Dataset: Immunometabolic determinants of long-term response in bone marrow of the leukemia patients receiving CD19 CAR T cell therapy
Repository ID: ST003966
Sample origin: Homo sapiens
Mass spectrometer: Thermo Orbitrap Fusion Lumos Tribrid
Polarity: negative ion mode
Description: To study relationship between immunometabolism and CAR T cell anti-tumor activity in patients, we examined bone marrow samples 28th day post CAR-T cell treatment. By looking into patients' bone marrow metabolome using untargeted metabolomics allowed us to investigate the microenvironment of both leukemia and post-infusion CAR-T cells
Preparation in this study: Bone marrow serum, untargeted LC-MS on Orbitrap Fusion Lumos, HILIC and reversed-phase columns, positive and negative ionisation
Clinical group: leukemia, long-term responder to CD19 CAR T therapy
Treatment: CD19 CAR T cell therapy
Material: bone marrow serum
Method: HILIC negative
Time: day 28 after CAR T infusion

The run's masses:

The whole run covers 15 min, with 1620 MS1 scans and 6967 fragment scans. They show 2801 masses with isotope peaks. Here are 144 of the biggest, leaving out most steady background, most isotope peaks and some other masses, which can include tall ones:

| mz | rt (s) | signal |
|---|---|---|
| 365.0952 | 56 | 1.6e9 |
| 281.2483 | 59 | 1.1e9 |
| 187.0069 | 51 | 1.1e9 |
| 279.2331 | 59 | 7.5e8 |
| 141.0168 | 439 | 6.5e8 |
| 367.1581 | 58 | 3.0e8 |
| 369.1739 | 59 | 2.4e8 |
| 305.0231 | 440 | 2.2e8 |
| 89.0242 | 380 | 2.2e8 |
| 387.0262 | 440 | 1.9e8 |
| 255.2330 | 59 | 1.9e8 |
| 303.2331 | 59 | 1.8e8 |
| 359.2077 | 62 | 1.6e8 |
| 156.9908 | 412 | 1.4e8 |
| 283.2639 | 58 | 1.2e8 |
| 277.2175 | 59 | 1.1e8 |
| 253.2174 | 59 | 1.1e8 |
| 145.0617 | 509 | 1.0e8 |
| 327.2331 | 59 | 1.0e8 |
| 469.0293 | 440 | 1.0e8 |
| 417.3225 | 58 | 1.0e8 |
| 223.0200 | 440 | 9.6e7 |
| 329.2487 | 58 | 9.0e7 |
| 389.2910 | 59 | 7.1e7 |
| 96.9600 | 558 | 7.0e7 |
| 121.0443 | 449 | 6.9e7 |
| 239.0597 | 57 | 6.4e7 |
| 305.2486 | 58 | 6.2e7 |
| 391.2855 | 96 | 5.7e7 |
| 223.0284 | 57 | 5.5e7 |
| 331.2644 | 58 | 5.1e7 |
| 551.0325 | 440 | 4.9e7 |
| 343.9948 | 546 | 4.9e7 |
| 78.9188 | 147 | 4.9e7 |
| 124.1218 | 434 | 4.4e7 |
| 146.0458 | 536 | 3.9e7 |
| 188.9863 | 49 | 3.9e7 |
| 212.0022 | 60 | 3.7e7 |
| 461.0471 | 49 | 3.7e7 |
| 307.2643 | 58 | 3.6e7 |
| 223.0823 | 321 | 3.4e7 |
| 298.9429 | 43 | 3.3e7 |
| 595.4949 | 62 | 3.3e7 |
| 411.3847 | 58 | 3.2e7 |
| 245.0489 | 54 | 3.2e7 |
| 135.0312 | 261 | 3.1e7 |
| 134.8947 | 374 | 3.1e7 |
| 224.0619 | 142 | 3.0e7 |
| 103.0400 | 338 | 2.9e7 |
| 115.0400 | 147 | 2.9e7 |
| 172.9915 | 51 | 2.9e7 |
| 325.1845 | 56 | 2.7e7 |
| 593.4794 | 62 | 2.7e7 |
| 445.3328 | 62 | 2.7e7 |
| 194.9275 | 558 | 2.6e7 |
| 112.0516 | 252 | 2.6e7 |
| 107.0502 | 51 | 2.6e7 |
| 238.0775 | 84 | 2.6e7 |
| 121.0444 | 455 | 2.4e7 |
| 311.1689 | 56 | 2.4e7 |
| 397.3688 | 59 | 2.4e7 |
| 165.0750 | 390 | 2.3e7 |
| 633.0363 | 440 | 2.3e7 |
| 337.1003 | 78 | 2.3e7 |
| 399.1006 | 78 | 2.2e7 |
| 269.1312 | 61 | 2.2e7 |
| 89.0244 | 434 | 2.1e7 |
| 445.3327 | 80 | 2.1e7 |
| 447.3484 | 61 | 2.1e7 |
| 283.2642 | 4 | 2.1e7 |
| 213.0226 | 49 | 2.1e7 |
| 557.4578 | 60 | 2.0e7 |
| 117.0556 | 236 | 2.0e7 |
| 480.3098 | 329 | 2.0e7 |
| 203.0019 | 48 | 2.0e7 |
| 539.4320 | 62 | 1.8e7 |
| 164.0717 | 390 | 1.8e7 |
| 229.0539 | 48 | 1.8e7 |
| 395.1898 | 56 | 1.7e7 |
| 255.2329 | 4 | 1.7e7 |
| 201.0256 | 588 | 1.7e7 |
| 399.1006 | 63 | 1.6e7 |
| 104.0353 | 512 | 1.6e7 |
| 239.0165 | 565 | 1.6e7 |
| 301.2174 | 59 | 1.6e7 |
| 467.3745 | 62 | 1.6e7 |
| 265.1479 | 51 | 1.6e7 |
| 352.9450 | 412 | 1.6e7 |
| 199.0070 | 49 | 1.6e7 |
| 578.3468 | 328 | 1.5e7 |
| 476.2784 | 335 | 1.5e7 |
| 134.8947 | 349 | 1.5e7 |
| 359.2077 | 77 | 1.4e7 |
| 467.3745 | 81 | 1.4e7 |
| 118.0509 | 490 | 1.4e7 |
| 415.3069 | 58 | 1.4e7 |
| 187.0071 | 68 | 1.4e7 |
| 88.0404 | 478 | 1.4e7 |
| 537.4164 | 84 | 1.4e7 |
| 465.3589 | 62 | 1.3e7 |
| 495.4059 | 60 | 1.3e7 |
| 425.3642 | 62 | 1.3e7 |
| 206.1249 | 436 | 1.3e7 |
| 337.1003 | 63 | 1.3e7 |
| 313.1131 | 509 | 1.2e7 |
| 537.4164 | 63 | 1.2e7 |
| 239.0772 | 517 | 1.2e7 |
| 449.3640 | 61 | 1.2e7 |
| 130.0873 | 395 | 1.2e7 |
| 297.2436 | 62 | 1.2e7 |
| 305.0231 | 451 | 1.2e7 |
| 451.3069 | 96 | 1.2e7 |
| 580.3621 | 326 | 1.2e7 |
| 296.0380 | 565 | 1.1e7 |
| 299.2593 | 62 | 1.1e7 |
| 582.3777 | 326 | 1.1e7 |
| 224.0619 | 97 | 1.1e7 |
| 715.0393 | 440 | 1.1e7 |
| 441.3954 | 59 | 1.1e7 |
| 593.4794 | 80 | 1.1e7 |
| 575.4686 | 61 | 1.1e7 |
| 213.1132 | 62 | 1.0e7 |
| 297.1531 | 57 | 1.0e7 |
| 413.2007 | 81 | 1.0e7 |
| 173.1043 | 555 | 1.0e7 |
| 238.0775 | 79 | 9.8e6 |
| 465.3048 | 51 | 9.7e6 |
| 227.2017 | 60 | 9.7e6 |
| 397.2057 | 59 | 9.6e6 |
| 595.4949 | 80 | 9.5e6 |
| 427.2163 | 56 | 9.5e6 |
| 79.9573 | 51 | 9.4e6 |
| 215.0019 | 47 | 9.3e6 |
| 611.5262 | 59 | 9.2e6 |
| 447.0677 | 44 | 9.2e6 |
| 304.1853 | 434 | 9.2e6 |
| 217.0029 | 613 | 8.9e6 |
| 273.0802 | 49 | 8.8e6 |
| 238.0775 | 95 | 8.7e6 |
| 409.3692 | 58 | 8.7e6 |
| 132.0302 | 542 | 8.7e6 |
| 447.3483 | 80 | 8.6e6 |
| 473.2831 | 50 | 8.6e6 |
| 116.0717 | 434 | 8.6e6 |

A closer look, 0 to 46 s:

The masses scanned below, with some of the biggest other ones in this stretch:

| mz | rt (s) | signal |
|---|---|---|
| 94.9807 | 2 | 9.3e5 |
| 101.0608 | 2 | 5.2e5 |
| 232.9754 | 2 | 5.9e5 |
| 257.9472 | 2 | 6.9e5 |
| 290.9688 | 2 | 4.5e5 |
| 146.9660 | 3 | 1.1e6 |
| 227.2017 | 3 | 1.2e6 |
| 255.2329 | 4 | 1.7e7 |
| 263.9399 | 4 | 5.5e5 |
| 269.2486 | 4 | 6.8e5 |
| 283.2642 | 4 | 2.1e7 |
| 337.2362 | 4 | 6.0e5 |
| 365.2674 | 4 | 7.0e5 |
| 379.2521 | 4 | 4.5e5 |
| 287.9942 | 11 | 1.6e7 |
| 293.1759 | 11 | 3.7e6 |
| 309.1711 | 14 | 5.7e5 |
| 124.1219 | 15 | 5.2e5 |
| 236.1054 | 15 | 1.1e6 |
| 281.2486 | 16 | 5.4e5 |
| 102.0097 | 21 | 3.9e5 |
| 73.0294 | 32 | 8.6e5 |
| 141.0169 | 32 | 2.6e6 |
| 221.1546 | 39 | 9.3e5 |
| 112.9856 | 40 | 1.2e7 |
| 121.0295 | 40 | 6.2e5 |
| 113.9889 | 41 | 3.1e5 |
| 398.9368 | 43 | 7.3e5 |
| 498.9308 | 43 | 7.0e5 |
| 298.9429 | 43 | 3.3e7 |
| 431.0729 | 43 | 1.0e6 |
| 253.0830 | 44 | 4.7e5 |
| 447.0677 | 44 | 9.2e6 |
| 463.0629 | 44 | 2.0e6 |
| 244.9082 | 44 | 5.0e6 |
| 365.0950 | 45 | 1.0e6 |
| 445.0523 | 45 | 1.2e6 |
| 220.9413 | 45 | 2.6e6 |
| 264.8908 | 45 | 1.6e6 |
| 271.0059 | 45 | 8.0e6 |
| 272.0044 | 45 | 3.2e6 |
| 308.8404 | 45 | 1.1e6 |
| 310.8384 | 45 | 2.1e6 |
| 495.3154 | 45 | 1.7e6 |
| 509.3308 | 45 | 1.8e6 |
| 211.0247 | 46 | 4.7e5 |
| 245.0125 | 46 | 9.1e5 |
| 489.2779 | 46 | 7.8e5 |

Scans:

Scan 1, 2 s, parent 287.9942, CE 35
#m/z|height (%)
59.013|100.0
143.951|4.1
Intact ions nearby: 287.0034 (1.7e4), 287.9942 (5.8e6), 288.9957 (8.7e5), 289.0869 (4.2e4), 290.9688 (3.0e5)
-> Low-mass fragments fit 59.013 C2H3O2-. Formula candidates: C8H8N3O5P2- 0.44.

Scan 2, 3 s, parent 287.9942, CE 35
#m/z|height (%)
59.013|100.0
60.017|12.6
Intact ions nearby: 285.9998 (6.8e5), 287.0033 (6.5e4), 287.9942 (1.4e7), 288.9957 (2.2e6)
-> Low-mass fragments fit 59.013 C2H3O2-. Formula candidates: C8H8N3O5P2- 0.12.

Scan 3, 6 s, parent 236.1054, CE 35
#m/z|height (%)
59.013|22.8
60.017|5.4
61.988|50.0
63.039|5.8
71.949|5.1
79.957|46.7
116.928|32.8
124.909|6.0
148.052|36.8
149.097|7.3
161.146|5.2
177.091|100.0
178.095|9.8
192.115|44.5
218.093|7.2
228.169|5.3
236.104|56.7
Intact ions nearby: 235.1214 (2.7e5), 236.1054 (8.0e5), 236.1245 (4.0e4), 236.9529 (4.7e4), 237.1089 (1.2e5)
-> Precursor loses CO2 to 192.115. Low-mass fragments fit 59.013 C2H3O2-.

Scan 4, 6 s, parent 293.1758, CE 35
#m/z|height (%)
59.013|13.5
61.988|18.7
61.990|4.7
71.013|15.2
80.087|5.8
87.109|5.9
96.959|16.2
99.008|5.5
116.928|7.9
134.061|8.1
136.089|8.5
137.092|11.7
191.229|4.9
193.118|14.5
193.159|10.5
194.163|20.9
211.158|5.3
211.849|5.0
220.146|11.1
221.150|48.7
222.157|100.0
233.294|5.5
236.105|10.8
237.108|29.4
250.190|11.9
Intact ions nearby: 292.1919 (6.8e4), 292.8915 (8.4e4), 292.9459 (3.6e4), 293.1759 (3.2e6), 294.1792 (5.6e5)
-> Tentative composition C17H25O4-. Some main peaks are unassigned, so the spectrum may be mixed.

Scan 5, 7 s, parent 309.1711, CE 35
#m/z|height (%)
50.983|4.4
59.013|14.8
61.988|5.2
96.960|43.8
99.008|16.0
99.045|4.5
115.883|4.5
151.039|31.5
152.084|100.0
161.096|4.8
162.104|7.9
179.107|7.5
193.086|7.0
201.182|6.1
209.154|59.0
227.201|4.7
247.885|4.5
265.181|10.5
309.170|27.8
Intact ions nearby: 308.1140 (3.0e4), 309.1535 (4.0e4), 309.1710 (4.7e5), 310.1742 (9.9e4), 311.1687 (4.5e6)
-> Likely formula C17H26O5 ([M-H]-, ion C17H25O5-). Estimated probability 0.73.
Assigned peaks:
- m/z 309.170 precursor
- m/z 209.154 C13H21O2- (C4H4O3 lost)
- m/z 193.086 C11H13O3- (C6H12O2 lost)
- m/z 179.107 C11H15O2- (C6H10O3 lost)
- m/z 161.096 C11H13O- (C6H12O4 lost)
- m/z 152.084 C9H12O2-•
- m/z 151.039 C8H7O3- (C9H18O2 lost)
- m/z 99.045 C5H7O2-
- m/z 99.008 C4H3O3-
- m/z 59.013 C2H3O2-

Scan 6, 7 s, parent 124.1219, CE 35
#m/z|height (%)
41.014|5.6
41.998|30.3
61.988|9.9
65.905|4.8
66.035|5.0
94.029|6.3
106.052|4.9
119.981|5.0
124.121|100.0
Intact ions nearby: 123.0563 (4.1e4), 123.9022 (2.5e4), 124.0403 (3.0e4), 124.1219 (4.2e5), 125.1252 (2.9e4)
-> Unknown.

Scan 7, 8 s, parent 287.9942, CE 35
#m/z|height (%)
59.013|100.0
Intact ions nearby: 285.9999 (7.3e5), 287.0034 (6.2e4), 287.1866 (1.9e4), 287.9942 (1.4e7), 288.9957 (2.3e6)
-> Low-mass fragments fit 59.013 C2H3O2-. Formula candidates: C8H8N3O5P2- 0.44.

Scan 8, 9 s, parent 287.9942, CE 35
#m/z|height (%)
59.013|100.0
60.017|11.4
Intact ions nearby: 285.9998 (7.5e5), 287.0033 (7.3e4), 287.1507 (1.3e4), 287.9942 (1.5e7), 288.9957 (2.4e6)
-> Low-mass fragments fit 59.013 C2H3O2-. Formula candidates: C8H8N3O5P2- 0.30.

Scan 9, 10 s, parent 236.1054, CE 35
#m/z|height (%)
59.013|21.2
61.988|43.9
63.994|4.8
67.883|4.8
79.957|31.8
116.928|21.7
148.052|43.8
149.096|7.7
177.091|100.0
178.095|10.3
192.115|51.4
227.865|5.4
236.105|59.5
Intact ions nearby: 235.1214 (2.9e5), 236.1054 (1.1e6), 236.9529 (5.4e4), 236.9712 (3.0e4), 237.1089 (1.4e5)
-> Precursor loses CO2 to 192.115. Low-mass fragments fit 59.013 C2H3O2-. Formula candidates: C9H19NO4P- 0.11.

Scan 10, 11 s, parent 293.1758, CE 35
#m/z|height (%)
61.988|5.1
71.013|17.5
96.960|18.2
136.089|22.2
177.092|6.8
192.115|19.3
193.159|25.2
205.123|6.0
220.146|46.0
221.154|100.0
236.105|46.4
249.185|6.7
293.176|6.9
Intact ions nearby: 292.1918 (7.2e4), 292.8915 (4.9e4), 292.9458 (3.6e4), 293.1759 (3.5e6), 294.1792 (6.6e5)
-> [M-H]- of C17H26O4; probably CC(C)(C)C1=CC(O)(CCC(=O)O)C=C(C(C)(C)C)C1=O or a near isomer. Estimated probability 0.83. Likely class: Prenol lipids.
Chance of each structure for C17H26O4 [M-H]-:
- CC(C)(C)C1=CC(O)(CCC(=O)O)C=C(C(C)(C)C)C1=O: 0.48
- other: 0.52
Assigned peaks:
- m/z 293.176 precursor
- m/z 249.185 C16H25O2- (CO2 lost)
- m/z 236.105 C13H16O4-•
- m/z 221.154 C14H21O2- (C3H4O2 lost)
- m/z 220.146 C14H20O2-•
- m/z 205.123 C13H17O2- (C4H8O2 lost)
- m/z 193.159 C13H21O- (C4H4O3 lost)
- m/z 192.115 C12H16O2-•
- m/z 177.092 C11H13O2- (C6H12O2 lost)
- m/z 136.089 C9H12O-•
- m/z 71.013 C3H3O2-

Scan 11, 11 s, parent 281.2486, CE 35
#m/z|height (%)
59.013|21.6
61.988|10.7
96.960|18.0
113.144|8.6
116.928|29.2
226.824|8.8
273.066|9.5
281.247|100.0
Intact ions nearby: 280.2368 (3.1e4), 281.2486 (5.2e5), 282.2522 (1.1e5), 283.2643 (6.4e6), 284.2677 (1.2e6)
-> Tentative composition C18H33O2-. A better scan would help confirm this.

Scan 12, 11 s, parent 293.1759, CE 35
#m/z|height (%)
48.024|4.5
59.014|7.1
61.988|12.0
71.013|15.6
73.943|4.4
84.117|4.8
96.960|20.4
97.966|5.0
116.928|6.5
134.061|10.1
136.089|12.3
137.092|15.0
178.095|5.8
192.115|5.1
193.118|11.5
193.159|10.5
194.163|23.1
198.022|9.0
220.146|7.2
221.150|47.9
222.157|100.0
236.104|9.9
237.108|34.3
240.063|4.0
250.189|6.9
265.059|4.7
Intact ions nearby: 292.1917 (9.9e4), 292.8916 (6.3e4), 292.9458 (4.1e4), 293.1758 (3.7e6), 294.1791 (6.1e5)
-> Tentative composition C17H25O4-. Some main peaks are unassigned, so the spectrum may be mixed.

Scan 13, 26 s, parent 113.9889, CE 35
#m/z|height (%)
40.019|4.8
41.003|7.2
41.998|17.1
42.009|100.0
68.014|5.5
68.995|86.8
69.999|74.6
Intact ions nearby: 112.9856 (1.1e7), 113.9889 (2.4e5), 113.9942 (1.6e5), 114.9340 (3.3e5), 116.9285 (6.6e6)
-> Composition C2F3O2-; not identified further. What was isolated is the M+1 isotope of that ion. The spectrum may be mixed.

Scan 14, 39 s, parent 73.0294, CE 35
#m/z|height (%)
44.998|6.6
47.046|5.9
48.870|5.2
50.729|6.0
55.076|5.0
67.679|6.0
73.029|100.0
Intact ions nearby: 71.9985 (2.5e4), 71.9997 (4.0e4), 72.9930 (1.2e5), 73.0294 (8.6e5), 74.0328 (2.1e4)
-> Composition C3H5O2-; not identified further.

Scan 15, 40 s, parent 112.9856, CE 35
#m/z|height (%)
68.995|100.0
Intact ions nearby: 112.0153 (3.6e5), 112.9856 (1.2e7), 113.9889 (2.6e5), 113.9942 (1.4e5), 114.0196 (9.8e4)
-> Tentatively Trifluoroacetic acid, O=C(O)C(F)(F)F or a related isomer (C2HF3O2, [M-H]-). Estimated probability 0.52. Likely class: Carboxylic acids and derivatives.
Chance of each structure for C2HF3O2 [M-H]-:
- Trifluoroacetic acid, O=C(O)C(F)(F)F: 0.49
- other: 0.51
Assigned peaks:
- m/z 68.995 CF3- (CO2 lost)

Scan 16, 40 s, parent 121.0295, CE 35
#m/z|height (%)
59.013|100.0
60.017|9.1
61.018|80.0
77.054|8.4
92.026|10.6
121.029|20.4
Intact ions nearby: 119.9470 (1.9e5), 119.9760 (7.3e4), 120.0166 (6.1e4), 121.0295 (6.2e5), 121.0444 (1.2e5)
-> Likely formula C7H6O2 ([M-H]-, ion C7H5O2-).

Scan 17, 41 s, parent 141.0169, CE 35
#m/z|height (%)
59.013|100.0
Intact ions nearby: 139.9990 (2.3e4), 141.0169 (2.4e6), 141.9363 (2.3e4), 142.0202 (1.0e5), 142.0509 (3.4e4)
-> Composition C4H6NaO4-; not identified further. This ion alone may not settle the call. Estimated probability 0.93.
Assigned peaks:
- m/z 59.013 C2H3O2- (C2H3NaO2 lost)

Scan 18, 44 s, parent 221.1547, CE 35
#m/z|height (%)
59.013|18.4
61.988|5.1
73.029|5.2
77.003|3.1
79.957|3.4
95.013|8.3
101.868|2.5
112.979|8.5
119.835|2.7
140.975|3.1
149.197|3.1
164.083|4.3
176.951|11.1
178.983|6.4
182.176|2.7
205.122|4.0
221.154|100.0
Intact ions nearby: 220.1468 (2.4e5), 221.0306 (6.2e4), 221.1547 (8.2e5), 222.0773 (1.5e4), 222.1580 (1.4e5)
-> Composition C14H21O2-; not identified further.

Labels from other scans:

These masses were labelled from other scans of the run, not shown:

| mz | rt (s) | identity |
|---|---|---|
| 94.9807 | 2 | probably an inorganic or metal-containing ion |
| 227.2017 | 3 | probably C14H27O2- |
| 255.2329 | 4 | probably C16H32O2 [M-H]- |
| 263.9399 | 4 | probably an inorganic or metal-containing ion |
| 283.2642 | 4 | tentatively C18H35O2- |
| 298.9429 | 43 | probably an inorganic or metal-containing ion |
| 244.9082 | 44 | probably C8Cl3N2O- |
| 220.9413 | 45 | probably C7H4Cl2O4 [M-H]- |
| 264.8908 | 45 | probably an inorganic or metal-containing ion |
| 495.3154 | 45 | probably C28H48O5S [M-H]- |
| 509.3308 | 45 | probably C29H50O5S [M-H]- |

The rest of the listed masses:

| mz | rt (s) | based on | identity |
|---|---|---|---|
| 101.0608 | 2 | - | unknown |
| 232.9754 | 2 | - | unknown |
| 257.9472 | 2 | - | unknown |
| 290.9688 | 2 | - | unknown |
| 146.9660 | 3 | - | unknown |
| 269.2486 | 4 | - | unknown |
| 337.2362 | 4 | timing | probably [M-H+CH3COONa]- of the molecule that gives 255.2329 (C16H32O2) |
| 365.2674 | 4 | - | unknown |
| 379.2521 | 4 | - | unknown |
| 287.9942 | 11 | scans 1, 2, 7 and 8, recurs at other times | unknown (perhaps background, or a peak's tail) |
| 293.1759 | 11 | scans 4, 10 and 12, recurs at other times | likely CC(C)(C)C1=CC(O)(CCC(=O)O)C=C(C(C)(C)C)C1=O or an isomer, C17H26O4 [M-H]-, usually a lab contaminant (perhaps background, or a peak's tail) |
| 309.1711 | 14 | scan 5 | probably C17H26O5 [M-H]- |
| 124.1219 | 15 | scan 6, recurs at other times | unknown (perhaps background, or a peak's tail) |
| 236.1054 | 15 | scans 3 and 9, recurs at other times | unknown (perhaps background, or a peak's tail) |
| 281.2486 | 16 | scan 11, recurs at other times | tentatively C18H33O2- (perhaps background, or a peak's tail) |
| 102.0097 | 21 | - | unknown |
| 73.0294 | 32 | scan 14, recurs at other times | probably C3H5O2- (perhaps background, or a peak's tail) |
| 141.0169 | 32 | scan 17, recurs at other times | probably C4H6NaO4- (perhaps background, or a peak's tail) |
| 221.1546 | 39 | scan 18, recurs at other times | probably C14H21O2- (perhaps background, or a peak's tail) |
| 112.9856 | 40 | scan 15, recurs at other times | tentatively Trifluoroacetic acid or an isomer, C2HF3O2 [M-H]-, usually a lab contaminant (perhaps background, or a peak's tail) |
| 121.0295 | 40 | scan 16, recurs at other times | probably C7H6O2 [M-H]- (perhaps background, or a peak's tail) |
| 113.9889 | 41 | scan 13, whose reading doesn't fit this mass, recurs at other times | unknown (perhaps background, or a peak's tail) |
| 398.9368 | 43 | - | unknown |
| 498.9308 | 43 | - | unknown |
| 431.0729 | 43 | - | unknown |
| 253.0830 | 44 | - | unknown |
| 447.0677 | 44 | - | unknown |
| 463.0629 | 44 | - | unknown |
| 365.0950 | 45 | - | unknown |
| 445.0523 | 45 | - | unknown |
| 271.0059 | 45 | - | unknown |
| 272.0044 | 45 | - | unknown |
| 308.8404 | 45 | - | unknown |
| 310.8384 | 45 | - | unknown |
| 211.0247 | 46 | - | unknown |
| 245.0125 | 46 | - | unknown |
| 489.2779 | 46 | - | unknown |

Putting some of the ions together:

- At 4 s, 2 masses probably come from one molecule, C16H32O2: 255.2329 [M-H]- and 337.2362 [M-H+CH3COONa]-.